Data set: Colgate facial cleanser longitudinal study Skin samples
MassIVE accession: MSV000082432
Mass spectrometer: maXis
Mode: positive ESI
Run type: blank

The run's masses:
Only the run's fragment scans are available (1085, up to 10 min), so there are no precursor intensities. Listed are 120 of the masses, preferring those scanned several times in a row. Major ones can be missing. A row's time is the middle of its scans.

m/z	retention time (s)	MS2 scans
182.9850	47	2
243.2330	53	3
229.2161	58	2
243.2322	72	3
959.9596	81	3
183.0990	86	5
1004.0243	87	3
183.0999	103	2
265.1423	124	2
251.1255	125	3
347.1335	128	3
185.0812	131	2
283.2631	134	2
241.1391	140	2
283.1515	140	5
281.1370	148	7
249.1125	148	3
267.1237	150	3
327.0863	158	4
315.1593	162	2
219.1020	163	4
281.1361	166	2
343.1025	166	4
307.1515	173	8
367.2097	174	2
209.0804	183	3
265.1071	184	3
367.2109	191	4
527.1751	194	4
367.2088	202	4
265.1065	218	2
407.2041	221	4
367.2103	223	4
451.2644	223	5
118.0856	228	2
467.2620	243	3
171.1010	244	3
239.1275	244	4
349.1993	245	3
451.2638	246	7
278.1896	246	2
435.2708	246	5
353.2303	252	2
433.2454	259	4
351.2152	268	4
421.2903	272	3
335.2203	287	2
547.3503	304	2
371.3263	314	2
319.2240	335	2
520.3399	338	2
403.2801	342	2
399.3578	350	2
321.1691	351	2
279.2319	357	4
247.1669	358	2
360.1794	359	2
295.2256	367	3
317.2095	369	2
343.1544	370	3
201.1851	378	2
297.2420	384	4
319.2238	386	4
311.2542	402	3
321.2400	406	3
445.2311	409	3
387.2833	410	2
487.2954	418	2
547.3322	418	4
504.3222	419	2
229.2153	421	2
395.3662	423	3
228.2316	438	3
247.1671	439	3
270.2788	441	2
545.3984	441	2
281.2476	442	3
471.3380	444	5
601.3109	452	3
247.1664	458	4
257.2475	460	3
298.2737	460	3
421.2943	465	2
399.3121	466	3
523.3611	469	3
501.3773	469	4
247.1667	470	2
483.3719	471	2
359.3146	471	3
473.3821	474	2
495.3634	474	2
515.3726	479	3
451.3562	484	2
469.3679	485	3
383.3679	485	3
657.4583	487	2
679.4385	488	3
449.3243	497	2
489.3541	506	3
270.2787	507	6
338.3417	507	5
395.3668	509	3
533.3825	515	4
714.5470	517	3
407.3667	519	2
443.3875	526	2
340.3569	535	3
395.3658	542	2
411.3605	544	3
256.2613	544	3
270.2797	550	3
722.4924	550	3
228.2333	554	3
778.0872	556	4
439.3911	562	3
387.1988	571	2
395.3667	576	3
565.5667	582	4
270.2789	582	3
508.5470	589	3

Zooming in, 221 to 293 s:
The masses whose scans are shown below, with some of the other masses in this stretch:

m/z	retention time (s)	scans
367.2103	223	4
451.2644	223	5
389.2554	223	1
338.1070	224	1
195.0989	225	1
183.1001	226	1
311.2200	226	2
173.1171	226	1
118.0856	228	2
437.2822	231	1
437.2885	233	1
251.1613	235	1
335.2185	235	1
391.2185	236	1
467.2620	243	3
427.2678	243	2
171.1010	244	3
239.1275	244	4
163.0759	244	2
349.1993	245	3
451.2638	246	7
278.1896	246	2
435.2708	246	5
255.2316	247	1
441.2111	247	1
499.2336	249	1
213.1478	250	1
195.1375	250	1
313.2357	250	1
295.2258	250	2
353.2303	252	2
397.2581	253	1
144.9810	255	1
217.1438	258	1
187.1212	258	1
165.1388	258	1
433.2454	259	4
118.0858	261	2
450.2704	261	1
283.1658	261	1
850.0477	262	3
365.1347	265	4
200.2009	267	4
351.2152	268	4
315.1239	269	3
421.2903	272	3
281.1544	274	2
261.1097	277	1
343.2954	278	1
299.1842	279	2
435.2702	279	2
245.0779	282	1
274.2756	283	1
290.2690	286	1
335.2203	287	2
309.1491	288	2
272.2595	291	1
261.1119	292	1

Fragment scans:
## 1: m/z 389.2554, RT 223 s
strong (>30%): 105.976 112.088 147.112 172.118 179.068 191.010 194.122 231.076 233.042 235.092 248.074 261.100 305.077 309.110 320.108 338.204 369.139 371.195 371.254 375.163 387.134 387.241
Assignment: Fragments with one fitting formula: 172.118 C6H14N5O+, 147.112 C6H15N2O2+.

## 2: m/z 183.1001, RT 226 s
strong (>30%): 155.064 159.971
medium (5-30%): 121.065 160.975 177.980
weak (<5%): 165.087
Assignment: Reads as inorganic or metal-containing ion. This scan alone may not settle the call.

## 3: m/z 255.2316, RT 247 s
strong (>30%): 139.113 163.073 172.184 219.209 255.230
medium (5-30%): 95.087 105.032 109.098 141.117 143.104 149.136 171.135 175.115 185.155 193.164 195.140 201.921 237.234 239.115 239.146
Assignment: C16H31O2+; most likely C16H30O2 as [M+H]+. No structure assigned. Much of the strong signal is not assigned to this ion.

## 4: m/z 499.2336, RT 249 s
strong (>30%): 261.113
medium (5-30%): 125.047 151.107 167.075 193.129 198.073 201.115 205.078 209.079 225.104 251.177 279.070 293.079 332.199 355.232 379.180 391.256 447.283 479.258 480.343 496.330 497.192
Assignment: Tentative composition C26H36NaO8+. This scan alone may not settle the call.
Annotated peaks: 293.079 = C16H14NaO4+; 261.113 = C15H17O4+

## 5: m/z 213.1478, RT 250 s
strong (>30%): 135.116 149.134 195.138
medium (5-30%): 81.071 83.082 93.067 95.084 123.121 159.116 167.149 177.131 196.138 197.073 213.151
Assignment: C12H21O3+; most likely C12H20O3 as [M+H]+. No structure assigned. This scan alone may not settle the call.
Annotated peaks: 195.138 = C12H19O2+ loss of H2O; 159.116 = C12H15+ loss of 3 H2O; 135.116 = C10H15+ loss of C2H6O3; 95.084 = C7H11+; 81.071 = C6H9+

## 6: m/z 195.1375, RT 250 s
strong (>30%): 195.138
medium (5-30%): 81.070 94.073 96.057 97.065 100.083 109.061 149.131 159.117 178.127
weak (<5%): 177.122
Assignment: C12H19O2+; most likely C12H18O2 as [M+H]+. No structure assigned.
Candidates for C12H18O2 [M+H]+, with the chance of each: Teuhetenone A, CC1(O)CCCC2(C)CCC(=O)C=C12, p=16%; CC1C2=CC(=O)CCC2(C)CCC1O, p=15%; C=CC=C1CC2CC(CO)OC2(C)C1, p=9%; not listed, p=60%
Annotated peaks: 195.138 = C12H19O2+ (precursor); 159.117 = C12H15+ loss of 2 H2O; 149.131 = C11H17+ loss of CH2O2; 97.065 = C6H9O+ loss of C6H10O; 81.070 = C6H9+

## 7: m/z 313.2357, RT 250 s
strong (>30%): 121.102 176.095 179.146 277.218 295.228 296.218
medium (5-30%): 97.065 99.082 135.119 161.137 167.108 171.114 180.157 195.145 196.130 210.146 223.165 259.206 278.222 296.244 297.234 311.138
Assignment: C18H33O4+; most likely C18H32O4 as [M+H]+. No structure assigned.

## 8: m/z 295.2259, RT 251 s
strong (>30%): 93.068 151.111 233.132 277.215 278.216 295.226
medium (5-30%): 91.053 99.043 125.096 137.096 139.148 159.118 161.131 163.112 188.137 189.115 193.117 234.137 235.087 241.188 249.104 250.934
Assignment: Ion formula C18H31O3+; adduct and structure open.

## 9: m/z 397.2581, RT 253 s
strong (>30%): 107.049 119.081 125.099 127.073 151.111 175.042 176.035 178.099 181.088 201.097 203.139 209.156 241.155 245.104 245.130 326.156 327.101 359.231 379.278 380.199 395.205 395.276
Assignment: Tentative composition C20H38NaO6+. This ion alone may not settle the call.

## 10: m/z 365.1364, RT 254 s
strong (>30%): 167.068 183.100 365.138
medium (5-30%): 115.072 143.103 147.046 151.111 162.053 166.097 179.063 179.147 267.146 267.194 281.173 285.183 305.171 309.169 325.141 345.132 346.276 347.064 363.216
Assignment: Ion formula C20H22NaO5+; adduct and structure open. This ion alone may not settle the call.

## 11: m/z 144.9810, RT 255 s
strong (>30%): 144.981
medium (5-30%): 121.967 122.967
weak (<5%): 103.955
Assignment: Tentative composition C2H7ClO3P+. This scan alone may not settle the call.

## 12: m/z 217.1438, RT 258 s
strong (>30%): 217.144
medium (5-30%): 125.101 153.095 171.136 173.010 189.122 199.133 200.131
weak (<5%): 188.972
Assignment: Tentative composition C11H21O4+.

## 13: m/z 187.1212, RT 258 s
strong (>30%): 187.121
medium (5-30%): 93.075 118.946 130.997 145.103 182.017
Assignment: Ion formula C10H16N2Na+; adduct and structure open. This ion alone may not settle the call.

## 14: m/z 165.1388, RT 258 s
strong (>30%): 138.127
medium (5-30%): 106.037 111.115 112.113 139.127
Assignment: C10H17N2+; most likely C10H16N2 as [M+H]+. No structure assigned.
Annotated peaks: 138.127 = C9H16N+ loss of HCN; 112.113 = C7H14N+ loss of C3H3N; 111.115 = C8H15+ loss of C2H2N2

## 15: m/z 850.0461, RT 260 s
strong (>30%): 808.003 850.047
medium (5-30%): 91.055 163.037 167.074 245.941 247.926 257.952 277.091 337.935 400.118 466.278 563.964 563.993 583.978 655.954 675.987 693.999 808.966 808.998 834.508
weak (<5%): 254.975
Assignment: Mass differences fit C3H6 to 808.003. Fragments with one fitting formula: 91.055 C7H7+.

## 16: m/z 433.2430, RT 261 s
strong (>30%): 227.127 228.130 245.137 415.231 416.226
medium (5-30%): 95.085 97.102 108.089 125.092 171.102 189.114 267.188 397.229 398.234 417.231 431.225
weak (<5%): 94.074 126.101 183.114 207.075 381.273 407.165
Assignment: Tentative composition C21H37O9+.
Annotated peaks: 415.231 = C21H35O8+ loss of H2O; 245.137 = C12H21O5+; 227.127 = C12H19O4+; 171.102 = C9H15O3+; 97.102 = C7H13+; 95.085 = C7H11+

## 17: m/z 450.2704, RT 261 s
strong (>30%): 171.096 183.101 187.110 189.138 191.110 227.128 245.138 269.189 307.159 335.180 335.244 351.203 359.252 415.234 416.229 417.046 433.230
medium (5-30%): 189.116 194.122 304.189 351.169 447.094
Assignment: Ion formula C21H40NO9+; adduct and structure open. This scan alone may not settle the call.

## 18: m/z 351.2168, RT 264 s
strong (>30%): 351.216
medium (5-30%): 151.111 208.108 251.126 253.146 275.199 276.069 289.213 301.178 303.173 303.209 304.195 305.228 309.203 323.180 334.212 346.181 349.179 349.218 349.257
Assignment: Tentative composition C20H31O5+. This scan alone may not settle the call.

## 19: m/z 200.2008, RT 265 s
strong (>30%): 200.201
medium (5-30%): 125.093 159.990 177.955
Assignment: Tentative composition C12H26NO+.

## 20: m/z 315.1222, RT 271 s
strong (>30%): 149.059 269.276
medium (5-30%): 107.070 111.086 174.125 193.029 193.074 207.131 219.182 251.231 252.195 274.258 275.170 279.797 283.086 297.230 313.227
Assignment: Tentative composition C18H19O5+. This scan alone may not settle the call. Much of the strong signal is not assigned to this ion.

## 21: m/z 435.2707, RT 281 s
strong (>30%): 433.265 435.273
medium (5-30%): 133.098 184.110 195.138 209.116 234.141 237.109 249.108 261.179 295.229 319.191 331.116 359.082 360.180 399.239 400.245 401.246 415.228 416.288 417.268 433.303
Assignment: Tentative composition C25H39O6+. This scan alone may not settle the call.

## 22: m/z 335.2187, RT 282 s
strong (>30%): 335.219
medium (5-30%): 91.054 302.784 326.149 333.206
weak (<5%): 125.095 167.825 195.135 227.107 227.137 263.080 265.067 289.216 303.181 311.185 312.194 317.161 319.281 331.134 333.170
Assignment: Ion formula C20H31O4+; adduct and structure open. This scan alone may not settle the call.

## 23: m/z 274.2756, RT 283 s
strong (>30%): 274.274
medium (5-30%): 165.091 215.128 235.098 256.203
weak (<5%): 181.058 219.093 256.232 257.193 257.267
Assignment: Tentative composition C16H36NO2+. This scan alone may not settle the call.

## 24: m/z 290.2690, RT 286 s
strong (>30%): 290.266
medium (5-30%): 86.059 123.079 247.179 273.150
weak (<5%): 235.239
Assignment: Tentative composition C16H36NO3+. This scan alone may not settle the call.

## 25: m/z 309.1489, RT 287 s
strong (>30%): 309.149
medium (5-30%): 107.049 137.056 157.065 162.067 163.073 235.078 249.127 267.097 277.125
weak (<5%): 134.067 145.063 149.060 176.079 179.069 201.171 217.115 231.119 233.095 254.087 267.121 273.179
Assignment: Tentative composition C20H21O3+.

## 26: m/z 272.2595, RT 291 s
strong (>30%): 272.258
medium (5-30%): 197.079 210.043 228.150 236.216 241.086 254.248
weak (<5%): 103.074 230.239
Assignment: Ion formula C16H34NO2+; adduct and structure open. This scan alone may not settle the call.

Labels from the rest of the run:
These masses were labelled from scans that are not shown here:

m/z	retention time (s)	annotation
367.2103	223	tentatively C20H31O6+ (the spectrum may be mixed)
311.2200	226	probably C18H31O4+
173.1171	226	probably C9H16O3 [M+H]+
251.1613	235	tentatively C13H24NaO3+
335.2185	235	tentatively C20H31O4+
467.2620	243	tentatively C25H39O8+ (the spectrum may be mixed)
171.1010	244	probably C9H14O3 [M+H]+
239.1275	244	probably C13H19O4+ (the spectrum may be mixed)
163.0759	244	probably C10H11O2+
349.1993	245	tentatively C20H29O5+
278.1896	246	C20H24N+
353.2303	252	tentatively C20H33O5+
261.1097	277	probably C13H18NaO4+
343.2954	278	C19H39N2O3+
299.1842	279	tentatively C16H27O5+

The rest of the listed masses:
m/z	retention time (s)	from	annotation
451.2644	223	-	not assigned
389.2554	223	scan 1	not assigned
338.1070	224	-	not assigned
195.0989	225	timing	probably [M+Na]+ of the molecule that gives 173.1171 (C9H16O3)
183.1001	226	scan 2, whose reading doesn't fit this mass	not assigned
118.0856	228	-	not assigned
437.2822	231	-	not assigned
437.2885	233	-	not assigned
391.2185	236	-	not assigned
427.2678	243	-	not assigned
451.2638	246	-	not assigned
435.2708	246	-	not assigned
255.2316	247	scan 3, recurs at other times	probably C16H30O2 [M+H]+ (the spectrum may be mixed) (perhaps background, or a peak's tail)
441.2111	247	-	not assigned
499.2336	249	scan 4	tentatively C26H36NaO8+
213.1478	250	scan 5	probably C12H20O3 [M+H]+
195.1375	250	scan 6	probably C12H18O2 [M+H]+
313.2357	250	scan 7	probably C18H32O4 [M+H]+
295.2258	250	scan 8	probably C18H31O3+
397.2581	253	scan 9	tentatively C20H38NaO6+
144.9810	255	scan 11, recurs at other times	tentatively C2H7ClO3P+ (perhaps background, or a peak's tail)
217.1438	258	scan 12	tentatively C11H21O4+
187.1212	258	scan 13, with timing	probably [M+Na]+ of the molecule that gives 165.1388 (C10H16N2)
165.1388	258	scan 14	probably C10H16N2 [M+H]+
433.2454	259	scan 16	tentatively C21H37O9+
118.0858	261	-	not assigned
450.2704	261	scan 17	probably C21H40NO9+
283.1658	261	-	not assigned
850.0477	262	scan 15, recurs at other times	not assigned (perhaps background, or a peak's tail)
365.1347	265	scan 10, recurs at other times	probably C20H22NaO5+ (perhaps background, or a peak's tail)
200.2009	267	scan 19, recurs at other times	tentatively C12H26NO+ (perhaps background, or a peak's tail)
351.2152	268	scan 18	tentatively C20H31O5+
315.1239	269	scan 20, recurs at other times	tentatively C18H19O5+ (the spectrum may be mixed) (perhaps background, or a peak's tail)
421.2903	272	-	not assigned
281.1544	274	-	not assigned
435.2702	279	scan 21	tentatively C25H39O6+
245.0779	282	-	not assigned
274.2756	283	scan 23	tentatively C16H36NO2+
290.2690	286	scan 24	tentatively C16H36NO3+
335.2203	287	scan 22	probably C20H31O4+
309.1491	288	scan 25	tentatively C20H21O3+
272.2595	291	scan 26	probably C16H34NO2+
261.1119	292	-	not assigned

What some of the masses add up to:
- At 226 s, 2 masses probably come from one molecule, C9H16O3: 173.1171 [M+H]+ and 195.0989 [M+Na]+.
- At 258 s, 2 masses probably come from one molecule, C10H16N2: 165.1388 [M+H]+ and 187.1212 [M+Na]+.